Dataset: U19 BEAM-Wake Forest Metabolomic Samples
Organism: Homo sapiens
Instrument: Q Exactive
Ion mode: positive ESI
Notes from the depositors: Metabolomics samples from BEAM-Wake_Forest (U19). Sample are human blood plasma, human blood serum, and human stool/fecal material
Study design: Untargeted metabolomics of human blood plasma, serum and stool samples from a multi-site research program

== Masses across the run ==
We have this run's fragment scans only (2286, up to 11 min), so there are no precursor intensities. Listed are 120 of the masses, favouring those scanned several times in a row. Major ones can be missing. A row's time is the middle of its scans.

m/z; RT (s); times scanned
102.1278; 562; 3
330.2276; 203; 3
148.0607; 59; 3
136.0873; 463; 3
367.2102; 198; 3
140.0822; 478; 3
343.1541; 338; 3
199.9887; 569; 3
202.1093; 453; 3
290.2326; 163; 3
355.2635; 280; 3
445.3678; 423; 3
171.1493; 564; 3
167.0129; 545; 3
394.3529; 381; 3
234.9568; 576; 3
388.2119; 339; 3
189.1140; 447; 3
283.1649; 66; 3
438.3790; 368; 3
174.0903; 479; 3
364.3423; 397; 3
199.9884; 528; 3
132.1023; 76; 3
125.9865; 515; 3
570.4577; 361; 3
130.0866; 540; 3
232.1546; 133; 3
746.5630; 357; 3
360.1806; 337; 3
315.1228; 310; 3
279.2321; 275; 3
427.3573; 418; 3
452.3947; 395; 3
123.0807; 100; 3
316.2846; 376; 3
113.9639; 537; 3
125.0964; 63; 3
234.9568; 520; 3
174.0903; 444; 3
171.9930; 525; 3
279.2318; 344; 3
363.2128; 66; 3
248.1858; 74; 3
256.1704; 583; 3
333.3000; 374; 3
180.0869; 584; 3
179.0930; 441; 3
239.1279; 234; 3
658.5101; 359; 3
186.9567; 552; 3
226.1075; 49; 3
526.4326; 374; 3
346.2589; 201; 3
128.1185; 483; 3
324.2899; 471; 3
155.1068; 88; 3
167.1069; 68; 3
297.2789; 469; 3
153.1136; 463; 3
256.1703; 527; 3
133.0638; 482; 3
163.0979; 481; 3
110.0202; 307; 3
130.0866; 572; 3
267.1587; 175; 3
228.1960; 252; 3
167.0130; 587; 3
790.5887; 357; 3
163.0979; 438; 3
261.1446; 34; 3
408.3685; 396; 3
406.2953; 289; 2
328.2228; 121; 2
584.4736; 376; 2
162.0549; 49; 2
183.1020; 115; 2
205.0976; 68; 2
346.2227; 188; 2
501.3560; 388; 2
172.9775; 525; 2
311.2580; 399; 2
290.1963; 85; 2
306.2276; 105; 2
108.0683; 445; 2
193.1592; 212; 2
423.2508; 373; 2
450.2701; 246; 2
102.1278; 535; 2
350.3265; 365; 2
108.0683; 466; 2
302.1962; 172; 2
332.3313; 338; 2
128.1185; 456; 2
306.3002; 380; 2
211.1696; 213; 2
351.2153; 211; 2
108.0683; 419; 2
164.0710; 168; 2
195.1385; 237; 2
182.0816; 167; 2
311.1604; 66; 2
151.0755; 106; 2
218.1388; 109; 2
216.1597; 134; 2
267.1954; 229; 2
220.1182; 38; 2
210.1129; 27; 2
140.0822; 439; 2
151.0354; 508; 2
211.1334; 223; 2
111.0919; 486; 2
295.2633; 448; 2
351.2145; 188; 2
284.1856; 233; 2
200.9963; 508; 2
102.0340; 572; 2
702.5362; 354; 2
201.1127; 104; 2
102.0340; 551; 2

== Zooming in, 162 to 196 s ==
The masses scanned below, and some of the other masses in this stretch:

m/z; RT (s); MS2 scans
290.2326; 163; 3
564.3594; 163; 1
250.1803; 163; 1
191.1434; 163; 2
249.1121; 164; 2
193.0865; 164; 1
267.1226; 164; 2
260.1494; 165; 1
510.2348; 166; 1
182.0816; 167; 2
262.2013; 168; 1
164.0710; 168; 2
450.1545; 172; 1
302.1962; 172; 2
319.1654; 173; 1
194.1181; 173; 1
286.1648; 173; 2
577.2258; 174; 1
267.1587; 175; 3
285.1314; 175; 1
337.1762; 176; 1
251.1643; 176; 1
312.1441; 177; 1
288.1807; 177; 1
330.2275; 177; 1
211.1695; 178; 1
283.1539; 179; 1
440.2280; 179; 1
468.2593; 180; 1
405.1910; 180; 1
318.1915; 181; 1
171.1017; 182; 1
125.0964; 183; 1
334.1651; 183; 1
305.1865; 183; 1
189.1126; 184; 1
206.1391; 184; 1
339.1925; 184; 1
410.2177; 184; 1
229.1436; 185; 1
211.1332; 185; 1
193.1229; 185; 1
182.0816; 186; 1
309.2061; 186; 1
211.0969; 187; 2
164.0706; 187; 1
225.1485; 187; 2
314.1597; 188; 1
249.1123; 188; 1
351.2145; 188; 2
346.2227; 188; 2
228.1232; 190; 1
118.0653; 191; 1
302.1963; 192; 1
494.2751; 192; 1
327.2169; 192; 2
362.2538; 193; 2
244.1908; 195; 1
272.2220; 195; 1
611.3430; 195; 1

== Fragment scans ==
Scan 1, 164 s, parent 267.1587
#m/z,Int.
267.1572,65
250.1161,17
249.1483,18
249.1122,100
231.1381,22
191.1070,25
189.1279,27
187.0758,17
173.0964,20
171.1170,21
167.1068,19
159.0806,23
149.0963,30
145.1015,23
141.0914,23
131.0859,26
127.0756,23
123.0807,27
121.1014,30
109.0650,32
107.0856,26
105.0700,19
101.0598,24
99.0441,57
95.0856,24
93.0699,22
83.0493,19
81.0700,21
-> Mass differences fit H2O to 249.1483, 2 H2O to 231.1381. Small ions: 149.0963 C10H13O+, 145.1015 C11H13+, 141.0914 C8H13O2+, 131.0859 C10H11+, 127.0756 C7H11O2+, 123.0807 C8H11O+, 109.0650 C7H9O+, 107.0856 C8H11+, 105.0700 C8H9+, 101.0598 C5H9O2+, 99.0441 C5H7O2+, 95.0856 C7H11+, 93.0699 C7H9+, 83.0493 C5H7O+, 81.0700 C6H9+.

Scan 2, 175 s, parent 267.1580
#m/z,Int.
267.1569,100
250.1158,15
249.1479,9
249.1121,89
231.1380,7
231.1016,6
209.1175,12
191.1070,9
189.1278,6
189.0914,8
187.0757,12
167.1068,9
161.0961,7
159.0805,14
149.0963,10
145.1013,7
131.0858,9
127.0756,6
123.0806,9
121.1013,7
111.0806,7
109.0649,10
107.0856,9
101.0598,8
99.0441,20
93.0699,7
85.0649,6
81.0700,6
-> Small ions: 149.0963 C10H13O+, 145.1013 C11H13+, 131.0858 C10H11+, 127.0756 C7H11O2+, 123.0806 C8H11O+, 111.0806 C7H11O+, 109.0649 C7H9O+, 107.0856 C8H11+, 101.0598 C5H9O2+, 99.0441 C5H7O2+, 93.0699 C7H9+, 85.0649 C5H9O+, 81.0700 C6H9+.

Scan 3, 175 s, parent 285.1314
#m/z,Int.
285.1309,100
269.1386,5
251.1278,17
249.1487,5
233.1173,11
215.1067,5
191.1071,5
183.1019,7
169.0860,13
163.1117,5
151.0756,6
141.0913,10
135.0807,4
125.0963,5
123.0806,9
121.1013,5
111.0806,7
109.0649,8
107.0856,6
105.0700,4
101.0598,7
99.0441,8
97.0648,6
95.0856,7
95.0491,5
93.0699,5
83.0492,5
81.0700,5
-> Ion formula probably C12H22NaO6+. This ion alone may not settle the call.
Annotated peaks:
- 285.1309 C12H22NaO6+ precursor
- 191.1071 C12H15O2+
- 183.1019 C10H15O3+
- 169.0860 C9H13O3+
- 163.1117 C11H15O+
- 151.0756 C9H11O2+
- 141.0913 C8H13O2+ (C4H9NaO4 lost)
- 135.0807 C9H11O+
- 125.0963 C8H13O+ (C4H9NaO5 lost)
- 123.0806 C8H11O+
- 111.0806 C7H11O+ (C5H11NaO5 lost)
- 109.0649 C7H9O+
- 107.0856 C8H11+
- 105.0700 C8H9+
- 101.0598 C5H9O2+ (C7H13NaO4 lost)
- 99.0441 C5H7O2+ (C7H15NaO4 lost)
- 97.0648 C6H9O+ (C6H13NaO5 lost)
- 95.0856 C7H11+ (C5H11NaO6 lost)
- 95.0491 C6H7O+
- 93.0699 C7H9+
- 83.0492 C5H7O+
- 81.0700 C6H9+

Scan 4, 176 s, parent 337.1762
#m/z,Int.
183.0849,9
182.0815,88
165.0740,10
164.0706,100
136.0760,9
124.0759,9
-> Likely formula C17H24N2O5 ([M+H]+, ion C17H25N2O5+). A better scan would help confirm this.
Annotated peaks:
- 182.0815 C9H12NO3+ (C8H13NO2 lost)
- 164.0706 C9H10NO2+ (C8H15NO3 lost)
- 136.0760 C8H10NO+
- 124.0759 C7H10NO+

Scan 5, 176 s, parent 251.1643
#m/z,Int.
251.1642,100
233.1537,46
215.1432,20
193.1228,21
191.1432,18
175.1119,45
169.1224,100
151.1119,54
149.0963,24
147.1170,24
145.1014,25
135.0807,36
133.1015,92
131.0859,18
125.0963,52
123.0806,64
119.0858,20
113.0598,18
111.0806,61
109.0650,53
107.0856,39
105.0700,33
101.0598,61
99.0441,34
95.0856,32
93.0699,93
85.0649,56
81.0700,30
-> Ion formula C15H23O3+; adduct and structure open.
Annotated peaks:
- 251.1642 C15H23O3+ precursor
- 233.1537 C15H21O2+ (H2O lost)
- 215.1432 C15H19O+ (2 H2O lost)
- 193.1228 C12H17O2+ (C3H6O lost)
- 191.1432 C13H19O+ (C2H4O2 lost)
- 175.1119 C12H15O+ (C3H8O2 lost)
- 169.1224 C10H17O2+ (C5H6O lost)
- 151.1119 C10H15O+ (C5H8O2 lost)
- 149.0963 C10H13O+ (C5H10O2 lost)
- 147.1170 C11H15+ (C4H8O3 lost)
- 145.1014 C11H13+ (C4H10O3 lost)
- 135.0807 C9H11O+ (C6H12O2 lost)
- 133.1015 C10H13+ (C5H10O3 lost)
- 131.0859 C10H11+ (C5H12O3 lost)
- 125.0963 C8H13O+ (C7H10O2 lost)
- 123.0806 C8H11O+ (C7H12O2 lost)
- 119.0858 C9H11+ (C6H12O3 lost)
- 113.0598 C6H9O2+ (C9H14O lost)
- 111.0806 C7H11O+ (C8H12O2 lost)
- 109.0650 C7H9O+ (C8H14O2 lost)
- 107.0856 C8H11+ (C7H12O3 lost)
- 105.0700 C8H9+ (C7H14O3 lost)
- 101.0598 C5H9O2+ (C10H14O lost)
- 99.0441 C5H7O2+ (C10H16O lost)
- 95.0856 C7H11+ (C8H12O3 lost)
- 93.0699 C7H9+ (C8H14O3 lost)
- 85.0649 C5H9O+ (C10H14O2 lost)
- 81.0700 C6H9+ (C9H14O3 lost)

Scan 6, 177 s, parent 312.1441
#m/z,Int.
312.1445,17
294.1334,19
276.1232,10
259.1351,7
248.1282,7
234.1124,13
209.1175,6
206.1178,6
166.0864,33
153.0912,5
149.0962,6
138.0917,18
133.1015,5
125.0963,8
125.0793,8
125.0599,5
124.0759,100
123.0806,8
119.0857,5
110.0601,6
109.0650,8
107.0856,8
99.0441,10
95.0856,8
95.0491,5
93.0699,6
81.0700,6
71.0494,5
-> Ion formula C15H22NO6+; adduct and structure open.
Annotated peaks:
- 312.1445 C15H22NO6+ precursor
- 294.1334 C15H20NO5+ (H2O lost)
- 276.1232 C15H18NO4+ (2 H2O lost)
- 248.1282 C14H18NO3+ (CH2O2 + H2O lost)
- 234.1124 C13H16NO3+ (C2H6O3 lost)
- 209.1175 C12H17O3+ (C3H5NO3 lost)
- 206.1178 C12H16NO2+ (C3H6O4 lost)
- 166.0864 C9H12NO2+ (C6H10O4 lost)
- 153.0912 C9H13O2+ (C6H9NO4 lost)
- 149.0962 C10H13O+ (C5H9NO5 lost)
- 138.0917 C8H12NO+ (C7H10O5 lost)
- 133.1015 C10H13+ (C5H9NO6 lost)
- 125.0963 C8H13O+ (C7H9NO5 lost)
- 125.0599 C7H9O2+ (C8H13NO4 lost)
- 124.0759 C7H10NO+ (C8H12O5 lost)
- 123.0806 C8H11O+ (C7H11NO5 lost)
- 119.0857 C9H11+ (C6H11NO6 lost)
- 110.0601 C6H8NO+
- 109.0650 C7H9O+
- 107.0856 C8H11+
- 99.0441 C5H7O2+
- 95.0856 C7H11+
- 95.0491 C6H7O+
- 93.0699 C7H9+
- 81.0700 C6H9+
- 71.0494 C4H7O+

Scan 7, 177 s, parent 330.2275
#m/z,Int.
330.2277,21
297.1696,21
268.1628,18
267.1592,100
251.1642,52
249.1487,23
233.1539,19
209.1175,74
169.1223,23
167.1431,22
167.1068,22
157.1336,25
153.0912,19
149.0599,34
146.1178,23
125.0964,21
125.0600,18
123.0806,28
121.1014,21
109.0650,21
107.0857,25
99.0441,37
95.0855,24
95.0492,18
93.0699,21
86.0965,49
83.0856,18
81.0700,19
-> Ion formula C17H32NO5+; adduct and structure open.
Annotated peaks:
- 330.2277 C17H32NO5+ precursor
- 267.1592 C15H23O4+
- 251.1642 C15H23O3+
- 249.1487 C15H21O3+
- 233.1539 C15H21O2+
- 169.1223 C10H17O2+ (C7H15NO3 lost)
- 167.1431 C11H19O+ (C6H13NO4 lost)
- 167.1068 C10H15O2+ (C7H17NO3 lost)
- 153.0912 C9H13O2+ (C8H19NO3 lost)
- 149.0599 C9H9O2+
- 125.0964 C8H13O+
- 125.0600 C7H9O2+
- 123.0806 C8H11O+
- 109.0650 C7H9O+
- 107.0857 C8H11+
- 99.0441 C5H7O2+
- 95.0855 C7H11+
- 95.0492 C6H7O+
- 93.0699 C7H9+
- 83.0856 C6H11+
- 81.0700 C6H9+

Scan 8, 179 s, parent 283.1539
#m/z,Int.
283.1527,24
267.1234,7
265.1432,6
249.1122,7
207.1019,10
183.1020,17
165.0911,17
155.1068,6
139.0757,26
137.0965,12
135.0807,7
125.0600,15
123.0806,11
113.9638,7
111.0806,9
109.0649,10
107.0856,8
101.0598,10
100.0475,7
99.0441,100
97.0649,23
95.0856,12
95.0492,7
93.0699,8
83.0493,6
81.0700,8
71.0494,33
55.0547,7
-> Ion formula C15H23O5+; adduct and structure open.
Annotated peaks:
- 283.1527 C15H23O5+ precursor
- 267.1234 C14H19O5+ (CH4 lost)
- 265.1432 C15H21O4+ (H2O lost)
- 249.1122 C14H17O4+
- 207.1019 C12H15O3+ (C3H8O2 lost)
- 183.1020 C10H15O3+ (C5H8O2 lost)
- 165.0911 C10H13O2+ (C5H10O3 lost)
- 155.1068 C9H15O2+ (C6H8O3 lost)
- 139.0757 C8H11O2+ (C7H12O3 lost)
- 137.0965 C9H13O+ (C6H10O4 lost)
- 135.0807 C9H11O+ (C6H12O4 lost)
- 125.0600 C7H9O2+ (C8H14O3 lost)
- 123.0806 C8H11O+ (C7H12O4 lost)
- 111.0806 C7H11O+ (C8H12O4 lost)
- 109.0649 C7H9O+ (C8H14O4 lost)
- 107.0856 C8H11+ (C7H12O5 lost)
- 101.0598 C5H9O2+ (C10H14O3 lost)
- 99.0441 C5H7O2+ (C10H16O3 lost)
- 97.0649 C6H9O+ (C9H14O4 lost)
- 95.0856 C7H11+ (C8H12O5 lost)
- 95.0492 C6H7O+ (C9H16O4 lost)
- 93.0699 C7H9+ (C8H14O5 lost)
- 83.0493 C5H7O+
- 81.0700 C6H9+
- 71.0494 C4H7O+
- 55.0547 C4H7+

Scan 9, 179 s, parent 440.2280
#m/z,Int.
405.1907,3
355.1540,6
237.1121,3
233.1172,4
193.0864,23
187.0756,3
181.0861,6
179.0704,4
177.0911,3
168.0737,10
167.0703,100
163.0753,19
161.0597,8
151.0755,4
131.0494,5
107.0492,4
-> Tentatively 5,5'-Dimethoxysecoisolariciresinol, COc1cc(CC(CO)C(CO)Cc2cc(OC)c(O)c(OC)c2)cc(OC)c1O (C22H30O8, [M+NH4]+). Likely class: Dibenzylbutane lignans.
Candidates for C22H30O8 [M+NH4]+, with the chance of each:
- 0.54 5,5'-Dimethoxysecoisolariciresinol, COc1cc(CC(CO)C(CO)Cc2cc(OC)c(O)c(OC)c2)cc(OC)c1O
- 0.46 something else
Annotated peaks:
- 355.1540 C21H23O5+
- 233.1172 C14H17O3+
- 193.0864 C11H13O3+
- 181.0861 C10H13O3+
- 167.0703 C9H11O3+
- 163.0753 C10H11O2+
- 161.0597 C10H9O2+
- 151.0755 C9H11O2+
- 131.0494 C9H7O+
- 107.0492 C7H7O+

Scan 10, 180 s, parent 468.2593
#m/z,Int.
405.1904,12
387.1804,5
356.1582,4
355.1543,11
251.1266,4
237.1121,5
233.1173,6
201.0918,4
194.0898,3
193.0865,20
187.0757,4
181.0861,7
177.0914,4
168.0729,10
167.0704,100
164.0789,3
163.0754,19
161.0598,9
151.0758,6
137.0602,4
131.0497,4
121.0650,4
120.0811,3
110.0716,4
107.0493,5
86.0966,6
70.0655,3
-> Likely formula C24H34O8 ([M+NH4]+, ion C24H38NO8+).
Candidates for C24H34O8 [M+NH4]+, with the chance of each:
- 0.16 COCC(Cc1cc(OC)c(O)c(OC)c1)C(COC)Cc1cc(OC)c(O)c(OC)c1 (in silico)
- 0.84 something else
Annotated peaks:
- 405.1904 C22H29O7+
- 387.1804 C22H27O6+
- 355.1543 C21H23O5+
- 237.1121 C13H17O4+
- 233.1173 C14H17O3+
- 193.0865 C11H13O3+
- 181.0861 C10H13O3+
- 167.0704 C9H11O3+
- 163.0754 C10H11O2+
- 161.0598 C10H9O2+
- 151.0758 C9H11O2+
- 137.0602 C8H9O2+
- 131.0497 C9H7O+
- 107.0493 C7H7O+

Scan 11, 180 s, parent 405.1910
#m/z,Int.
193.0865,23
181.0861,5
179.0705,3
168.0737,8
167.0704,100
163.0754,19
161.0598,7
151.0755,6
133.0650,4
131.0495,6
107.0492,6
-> Elutes with scan 9, and together they fit one molecule, C22H30O8, as [M+NH4]+ there and [M+H-H2O]+ here. That would make the ion C22H29O7+.
Annotated peaks:
- 193.0865 C11H13O3+
- 181.0861 C10H13O3+
- 167.0704 C9H11O3+
- 163.0754 C10H11O2+
- 161.0598 C10H9O2+
- 151.0755 C9H11O2+
- 133.0650 C9H9O+
- 131.0495 C9H7O+
- 107.0492 C7H7O+

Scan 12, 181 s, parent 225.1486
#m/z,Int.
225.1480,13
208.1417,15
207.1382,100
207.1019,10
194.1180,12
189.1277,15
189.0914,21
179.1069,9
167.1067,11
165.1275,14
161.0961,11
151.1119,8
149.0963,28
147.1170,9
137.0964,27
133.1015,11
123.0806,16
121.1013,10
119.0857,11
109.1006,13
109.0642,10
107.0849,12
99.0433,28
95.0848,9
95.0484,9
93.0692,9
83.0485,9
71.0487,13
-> Ion formula C13H21O3+; adduct and structure open.
Annotated peaks:
- 225.1480 C13H21O3+ precursor
- 207.1382 C13H19O2+ (H2O lost)
- 189.1277 C13H17O+ (2 H2O lost)
- 179.1069 C11H15O2+ (C2H6O lost)
- 167.1067 C10H15O2+ (C3H6O lost)
- 165.1275 C11H17O+ (C2H4O2 lost)
- 161.0961 C11H13O+
- 151.1119 C10H15O+ (C3H6O2 lost)
- 149.0963 C10H13O+ (C3H8O2 lost)
- 147.1170 C11H15+ (C2H6O3 lost)
- 137.0964 C9H13O+ (C4H8O2 lost)
- 133.1015 C10H13+ (C3H8O3 lost)
- 123.0806 C8H11O+ (C5H10O2 lost)
- 119.0857 C9H11+ (C4H10O3 lost)
- 109.1006 C8H13+ (C5H8O3 lost)
- 109.0642 C7H9O+ (C6H12O2 lost)
- 107.0849 C8H11+ (C5H10O3 lost)
- 99.0433 C5H7O2+ (C8H14O lost)
- 95.0848 C7H11+ (C6H10O3 lost)
- 95.0484 C6H7O+ (C7H14O2 lost)
- 93.0692 C7H9+ (C6H12O3 lost)
- 83.0485 C5H7O+ (C8H14O2 lost)
- 71.0487 C4H7O+ (C9H14O2 lost)

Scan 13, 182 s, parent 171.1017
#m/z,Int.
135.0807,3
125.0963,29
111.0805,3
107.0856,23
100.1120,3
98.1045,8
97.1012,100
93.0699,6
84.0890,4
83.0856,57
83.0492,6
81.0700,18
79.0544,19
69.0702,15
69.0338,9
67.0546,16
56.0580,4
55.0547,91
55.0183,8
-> Ion formula C9H15O3+; adduct and structure open.
Annotated peaks:
- 125.0963 C8H13O+ (CH2O2 lost)
- 107.0856 C8H11+ (CH2O2 + H2O lost)
- 97.1012 C7H13+ (C2H2O3 lost)
- 93.0699 C7H9+ (C2H6O3 lost)
- 83.0856 C6H11+ (C3H4O3 lost)
- 83.0492 C5H7O+ (C4H8O2 lost)
- 81.0700 C6H9+ (C3H6O3 lost)
- 79.0544 C6H7+ (C3H8O3 lost)
- 69.0702 C5H9+ (C4H6O3 lost)
- 69.0338 C4H5O+ (C5H10O2 lost)
- 67.0546 C5H7+ (C4H8O3 lost)
- 55.0547 C4H7+ (C5H8O3 lost)
- 55.0183 C3H3O+ (C6H12O2 lost)

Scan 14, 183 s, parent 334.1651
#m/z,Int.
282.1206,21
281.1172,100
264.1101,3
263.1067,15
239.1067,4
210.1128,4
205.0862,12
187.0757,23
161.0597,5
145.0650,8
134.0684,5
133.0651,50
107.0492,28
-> Likely formula C18H20O5 ([M+NH4]+, ion C18H24NO5+).
Annotated peaks:
- 281.1172 C18H17O3+ (2 H2O + NH3 lost)
- 263.1067 C18H15O2+
- 239.1067 C16H15O2+
- 205.0862 C12H13O3+ (C6H11NO2 lost)
- 187.0757 C12H11O2+ (C6H13NO3 lost)
- 161.0597 C10H9O2+ (C8H15NO3 lost)
- 145.0650 C10H9O+ (C8H15NO4 lost)
- 133.0651 C9H9O+
- 107.0492 C7H7O+

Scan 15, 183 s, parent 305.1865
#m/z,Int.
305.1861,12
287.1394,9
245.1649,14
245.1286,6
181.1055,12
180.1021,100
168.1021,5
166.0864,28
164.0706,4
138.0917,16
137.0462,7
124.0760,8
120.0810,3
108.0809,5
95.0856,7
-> Ion formula C17H25N2O3+; adduct and structure open.
Annotated peaks:
- 305.1861 C17H25N2O3+ precursor
- 245.1649 C15H21N2O+ (C2H4O2 lost)
- 245.1286 C14H17N2O2+ (C3H8O lost)
- 180.1021 C10H14NO2+ (C7H11NO lost)
- 168.1021 C9H14NO2+ (C8H11NO lost)
- 166.0864 C9H12NO2+ (C8H13NO lost)
- 164.0706 C9H10NO2+ (C8H15NO lost)
- 138.0917 C8H12NO+ (C9H13NO2 lost)
- 124.0760 C7H10NO+ (C10H15NO2 lost)
- 108.0809 C7H10N+ (C10H15NO3 lost)
- 95.0856 C7H11+

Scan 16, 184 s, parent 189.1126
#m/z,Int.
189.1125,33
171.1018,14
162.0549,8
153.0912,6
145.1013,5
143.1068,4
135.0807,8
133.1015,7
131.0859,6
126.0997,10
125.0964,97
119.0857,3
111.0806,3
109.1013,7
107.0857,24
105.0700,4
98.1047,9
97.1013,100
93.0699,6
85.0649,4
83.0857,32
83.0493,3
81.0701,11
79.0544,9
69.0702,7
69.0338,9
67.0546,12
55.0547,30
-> Level 2: Azelaic acid | C9H16O4 | [M+H]+ | O=C(O)CCCCCCCC(=O)O Shorthand FA 9:1;O2.
Annotated peaks:
- 189.1125 C9H17O4+ precursor
- 171.1018 C9H15O3+ (H2O lost)
- 153.0912 C9H13O2+ (2 H2O lost)
- 143.1068 C8H15O2+ (CH2O2 lost)
- 135.0807 C9H11O+ (3 H2O lost)
- 125.0964 C8H13O+ (CH2O2 + H2O lost)
- 111.0806 C7H11O+ (C2H6O3 lost)
- 109.1013 C8H13+ (CH4O4 lost)
- 107.0857 C8H11+
- 97.1013 C7H13+ (C2H4O4 lost)
- 93.0699 C7H9+
- 85.0649 C5H9O+ (C4H8O3 lost)
- 83.0857 C6H11+ (C3H6O4 lost)
- 83.0493 C5H7O+ (C4H10O3 lost)
- 81.0701 C6H9+ (C3H8O4 lost)
- 79.0544 C6H7+
- 69.0702 C5H9+ (C4H8O4 lost)
- 69.0338 C4H5O+ (C5H12O3 lost)
- 67.0546 C5H7+ (C4H10O4 lost)
- 55.0547 C4H7+ (C5H10O4 lost)

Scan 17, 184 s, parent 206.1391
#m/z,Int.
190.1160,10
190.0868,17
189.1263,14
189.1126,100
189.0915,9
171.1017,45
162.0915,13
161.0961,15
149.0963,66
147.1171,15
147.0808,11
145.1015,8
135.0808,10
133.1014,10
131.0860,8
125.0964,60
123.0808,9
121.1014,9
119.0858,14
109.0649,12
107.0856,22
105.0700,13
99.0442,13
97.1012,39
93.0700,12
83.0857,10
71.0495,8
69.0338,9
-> Comes out with scan 16, and together they fit one molecule, C9H16O4, as [M+H]+ there and [M+NH4]+ here. The ion is then C9H20NO4+.
Candidates for C9H16O4 [M+NH4]+, with the chance of each:
- 0.23 Azelaic acid, O=C(O)CCCCCCCC(=O)O
- 0.77 something else
Annotated peaks:
- 189.1126 C9H17O4+ (NH3 lost)
- 171.1017 C9H15O3+ (H2O + NH3 lost)
- 135.0808 C9H11O+
- 125.0964 C8H13O+
- 123.0808 C8H11O+
- 109.0649 C7H9O+
- 107.0856 C8H11+
- 105.0700 C8H9+
- 99.0442 C5H7O2+
- 97.1012 C7H13+ (C2H7NO4 lost)
- 93.0700 C7H9+
- 83.0857 C6H11+ (C3H9NO4 lost)
- 71.0495 C4H7O+ (C5H13NO3 lost)
- 69.0338 C4H5O+

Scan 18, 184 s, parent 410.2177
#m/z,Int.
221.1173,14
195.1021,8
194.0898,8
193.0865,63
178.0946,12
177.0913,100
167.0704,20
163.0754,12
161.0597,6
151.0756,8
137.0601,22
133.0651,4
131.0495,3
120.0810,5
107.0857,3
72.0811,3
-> Likely formula C21H28O7 ([M+NH4]+, ion C21H32NO7+).
Annotated peaks:
- 221.1173 C13H17O3+ (C8H15NO4 lost)
- 195.1021 C11H15O3+
- 193.0865 C11H13O3+
- 177.0913 C11H13O2+
- 167.0704 C9H11O3+
- 163.0754 C10H11O2+
- 161.0597 C10H9O2+
- 151.0756 C9H11O2+
- 137.0601 C8H9O2+

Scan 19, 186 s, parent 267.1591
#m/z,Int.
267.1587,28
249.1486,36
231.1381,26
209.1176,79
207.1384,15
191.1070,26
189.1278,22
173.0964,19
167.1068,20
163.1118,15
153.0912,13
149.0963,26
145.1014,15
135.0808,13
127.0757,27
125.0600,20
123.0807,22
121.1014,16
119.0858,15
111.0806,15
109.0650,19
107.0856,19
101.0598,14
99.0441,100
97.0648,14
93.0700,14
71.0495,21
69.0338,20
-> Ion formula C15H23O4+; adduct and structure open.
Annotated peaks:
- 267.1587 C15H23O4+ precursor
- 249.1486 C15H21O3+ (H2O lost)
- 231.1381 C15H19O2+ (2 H2O lost)
- 209.1176 C12H17O3+ (C3H6O lost)
- 207.1384 C13H19O2+ (C2H4O2 lost)
- 191.1070 C12H15O2+ (C3H8O2 lost)
- 189.1278 C13H17O+ (C2H6O3 lost)
- 173.0964 C12H13O+
- 167.1068 C10H15O2+ (C5H8O2 lost)
- 163.1118 C11H15O+ (C4H8O3 lost)
- 153.0912 C9H13O2+ (C6H10O2 lost)
- 149.0963 C10H13O+ (C5H10O3 lost)
- 145.1014 C11H13+ (C4H10O4 lost)
- 135.0808 C9H11O+ (C6H12O3 lost)
- 127.0757 C7H11O2+ (C8H12O2 lost)
- 125.0600 C7H9O2+ (C8H14O2 lost)
- 123.0807 C8H11O+ (C7H12O3 lost)
- 119.0858 C9H11+ (C6H12O4 lost)
- 111.0806 C7H11O+ (C8H12O3 lost)
- 109.0650 C7H9O+ (C8H14O3 lost)
- 107.0856 C8H11+ (C7H12O4 lost)
- 101.0598 C5H9O2+ (C10H14O2 lost)
- 99.0441 C5H7O2+ (C10H16O2 lost)
- 97.0648 C6H9O+ (C9H14O3 lost)
- 93.0700 C7H9+ (C8H14O4 lost)
- 71.0495 C4H7O+ (C11H16O3 lost)
- 69.0338 C4H5O+ (C11H18O3 lost)

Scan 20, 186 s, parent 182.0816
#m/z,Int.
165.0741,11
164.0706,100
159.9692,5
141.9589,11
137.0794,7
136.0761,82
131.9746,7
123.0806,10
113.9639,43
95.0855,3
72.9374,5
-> Likely formula C9H11NO3 ([M+H]+, ion C9H12NO3+).
Annotated peaks:
- 164.0706 C9H10NO2+ (H2O lost)
- 136.0761 C8H10NO+ (CH2O2 lost)
- 123.0806 C8H11O+ (CHNO2 lost)

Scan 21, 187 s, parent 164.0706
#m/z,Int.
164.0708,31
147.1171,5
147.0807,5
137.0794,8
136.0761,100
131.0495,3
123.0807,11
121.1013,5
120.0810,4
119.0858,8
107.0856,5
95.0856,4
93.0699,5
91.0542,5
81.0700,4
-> Elutes with scan 20, and the two masses fit one molecule, C9H11NO3, as [M+H]+ there and [M+H-H2O]+ here. The ion is then C9H10NO2+.
Candidates for C9H11NO3 [M+H-H2O]+, with the chance of each:
- 0.15 Tyrosine, NC(Cc1ccc(O)cc1)C(=O)O
- 0.05 2-(2-imino-6-oxocyclohexylidene)propanoic acid, CC(C(=O)O)=C1C(=N)CCCC1=O
- 0.04 CC(=O)c1c(CO)cnc(C)c1O
- 0.03 3-Hydroxyphenylalanine, NC(Cc1cccc(O)c1)C(=O)O
- 0.73 something else
Annotated peaks:
- 164.0708 C9H10NO2+ precursor
- 136.0761 C8H10NO+ (CO lost)
- 93.0699 C7H9+ (C2HNO2 lost)
- 91.0542 C7H7+ (C2H3NO2 lost)

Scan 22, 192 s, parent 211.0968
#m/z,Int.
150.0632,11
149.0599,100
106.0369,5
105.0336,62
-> Likely formula C11H14O4 ([M+H]+, ion C11H15O4+).
Candidates for C11H14O4 [M+H]+, with the chance of each:
- 0.60 2-(2-Hydroxyethoxy)ethyl benzoate, O=C(OCCOCCO)c1ccccc1
- 0.40 something else
Annotated peaks:
- 149.0599 C9H9O2+ (C2H6O2 lost)
- 105.0336 C7H5O+ (C4H10O3 lost)

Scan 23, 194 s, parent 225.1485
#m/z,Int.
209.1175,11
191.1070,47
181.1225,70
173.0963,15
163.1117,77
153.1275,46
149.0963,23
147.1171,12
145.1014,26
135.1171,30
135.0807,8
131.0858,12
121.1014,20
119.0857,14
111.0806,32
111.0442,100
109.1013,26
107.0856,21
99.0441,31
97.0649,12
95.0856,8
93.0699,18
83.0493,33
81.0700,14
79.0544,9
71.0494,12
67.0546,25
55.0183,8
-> Ion formula C13H21O3+; adduct and structure open.
Annotated peaks:
- 209.1175 C12H17O3+ (CH4 lost)
- 191.1070 C12H15O2+
- 181.1225 C11H17O2+ (C2H4O lost)
- 173.0963 C12H13O+
- 163.1117 C11H15O+ (C2H6O2 lost)
- 153.1275 C10H17O+ (C3H4O2 lost)
- 149.0963 C10H13O+ (C3H8O2 lost)
- 147.1171 C11H15+ (C2H6O3 lost)
- 145.1014 C11H13+
- 135.1171 C10H15+ (C3H6O3 lost)
- 135.0807 C9H11O+ (C4H10O2 lost)
- 131.0858 C10H11+
- 119.0857 C9H11+ (C4H10O3 lost)
- 111.0806 C7H11O+ (C6H10O2 lost)
- 111.0442 C6H7O2+ (C7H14O lost)
- 109.1013 C8H13+ (C5H8O3 lost)
- 107.0856 C8H11+ (C5H10O3 lost)
- 99.0441 C5H7O2+ (C8H14O lost)
- 97.0649 C6H9O+ (C7H12O2 lost)
- 95.0856 C7H11+ (C6H10O3 lost)
- 93.0699 C7H9+ (C6H12O3 lost)
- 83.0493 C5H7O+ (C8H14O2 lost)
- 81.0700 C6H9+ (C7H12O3 lost)
- 79.0544 C6H7+ (C7H14O3 lost)
- 71.0494 C4H7O+ (C9H14O2 lost)
- 67.0546 C5H7+ (C8H14O3 lost)
- 55.0183 C3H3O+ (C10H18O2 lost)

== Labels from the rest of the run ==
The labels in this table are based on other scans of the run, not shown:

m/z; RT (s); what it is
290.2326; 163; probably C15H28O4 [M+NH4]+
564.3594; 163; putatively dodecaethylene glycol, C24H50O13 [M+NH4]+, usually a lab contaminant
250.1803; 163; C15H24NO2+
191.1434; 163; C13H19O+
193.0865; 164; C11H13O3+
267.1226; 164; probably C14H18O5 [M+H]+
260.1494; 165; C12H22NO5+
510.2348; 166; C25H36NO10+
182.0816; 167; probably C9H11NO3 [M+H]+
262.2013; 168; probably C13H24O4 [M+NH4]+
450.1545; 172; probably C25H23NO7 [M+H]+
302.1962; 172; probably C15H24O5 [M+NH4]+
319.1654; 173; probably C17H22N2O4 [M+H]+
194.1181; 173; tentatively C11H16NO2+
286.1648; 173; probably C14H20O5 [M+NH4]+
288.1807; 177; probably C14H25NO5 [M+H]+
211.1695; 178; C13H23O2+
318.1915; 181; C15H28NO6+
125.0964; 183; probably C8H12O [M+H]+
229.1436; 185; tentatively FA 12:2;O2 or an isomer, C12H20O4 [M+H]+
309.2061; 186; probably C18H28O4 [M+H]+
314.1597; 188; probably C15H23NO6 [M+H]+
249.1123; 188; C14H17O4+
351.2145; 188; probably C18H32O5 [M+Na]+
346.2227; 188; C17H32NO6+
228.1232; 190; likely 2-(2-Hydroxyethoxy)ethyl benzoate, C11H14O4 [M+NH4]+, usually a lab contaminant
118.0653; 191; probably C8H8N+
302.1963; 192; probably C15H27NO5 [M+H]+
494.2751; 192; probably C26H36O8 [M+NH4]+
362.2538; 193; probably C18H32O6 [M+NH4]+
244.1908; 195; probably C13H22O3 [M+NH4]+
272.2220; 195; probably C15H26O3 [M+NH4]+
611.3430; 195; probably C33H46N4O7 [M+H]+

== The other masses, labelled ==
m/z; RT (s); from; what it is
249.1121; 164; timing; probably [M+H-H2O]+ of the molecule that gives 267.1226 (C14H18O5)
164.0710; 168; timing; probably [M+H-H2O]+ of the molecule that gives 182.0816 (C9H11NO3)
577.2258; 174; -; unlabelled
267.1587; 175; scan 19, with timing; probably [M+H-H2O]+ of the molecule that gives 302.1962 (C15H24O5)
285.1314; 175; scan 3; tentatively C12H22NaO6+
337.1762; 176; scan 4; probably C17H24N2O5 [M+H]+
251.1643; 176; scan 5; C15H23O3+
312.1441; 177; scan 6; C15H22NO6+
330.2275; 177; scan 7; C17H32NO5+
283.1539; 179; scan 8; C15H23O5+
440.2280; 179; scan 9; tentatively 5,5'-Dimethoxysecoisolariciresinol, C22H30O8 [M+NH4]+
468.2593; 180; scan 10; probably C24H34O8 [M+NH4]+
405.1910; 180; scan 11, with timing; probably [M+H-H2O]+ of the molecule that gives 440.2280 (tentatively 5,5'-Dimethoxysecoisolariciresinol)
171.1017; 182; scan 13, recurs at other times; C9H15O3+ (perhaps background, or a peak's tail)
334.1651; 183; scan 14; probably C18H20O5 [M+NH4]+
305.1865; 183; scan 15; C17H25N2O3+
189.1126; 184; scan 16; putatively Azelaic acid, C9H16O4 [M+H]+
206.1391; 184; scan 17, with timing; probably [M+NH4]+ of the molecule that gives 189.1126 (putatively Azelaic acid)
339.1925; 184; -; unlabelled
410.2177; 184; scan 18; probably C21H28O7 [M+NH4]+
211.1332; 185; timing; probably [M+H-H2O]+ of the molecule that gives 229.1436 (tentatively FA 12:2;O2 or an isomer)
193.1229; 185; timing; probably [M+H-2H2O]+ of the molecule that gives 229.1436 (tentatively FA 12:2;O2 or an isomer)
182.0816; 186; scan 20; probably C9H11NO3 [M+H]+
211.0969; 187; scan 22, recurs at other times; probably C11H14O4 [M+H]+ (perhaps background, or a peak's tail)
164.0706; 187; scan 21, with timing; probably [M+H-H2O]+ of the molecule that gives 182.0816 (C9H11NO3)
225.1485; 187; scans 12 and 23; C13H21O3+
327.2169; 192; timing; probably [M+H-H2O]+ of the molecule that gives 362.2538 (C18H32O6)

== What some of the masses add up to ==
- At 164 s, 2 masses probably come from one molecule, C14H18O5: 267.1226 [M+H]+ and 249.1121 [M+H-H2O]+.
- At 167 s, 2 masses probably come from one molecule, C9H11NO3: 182.0816 [M+H]+ and 164.0710 [M+H-H2O]+.
- At 172 s, 2 masses probably come from one molecule, C15H24O5: 302.1962 [M+NH4]+ and 267.1587 [M+H-H2O]+.
- At 179 s, 2 masses probably come from one molecule, tentatively 5,5'-Dimethoxysecoisolariciresinol (C22H30O8): 440.2280 [M+NH4]+ and 405.1910 [M+H-H2O]+.
- At 184 s, 2 masses probably come from one molecule, putatively Azelaic acid (C9H16O4): 189.1126 [M+H]+ and 206.1391 [M+NH4]+.
- At 185 s, 3 masses probably come from one molecule, tentatively FA 12:2;O2 or an isomer (C12H20O4): 229.1436 [M+H]+, 211.1332 [M+H-H2O]+ and 193.1229 [M+H-2H2O]+.
- At 186 s, 2 masses probably come from one molecule, C9H11NO3: 182.0816 [M+H]+ and 164.0706 [M+H-H2O]+.
- At 193 s, 2 masses probably come from one molecule, C18H32O6: 362.2538 [M+NH4]+ and 327.2169 [M+H-H2O]+.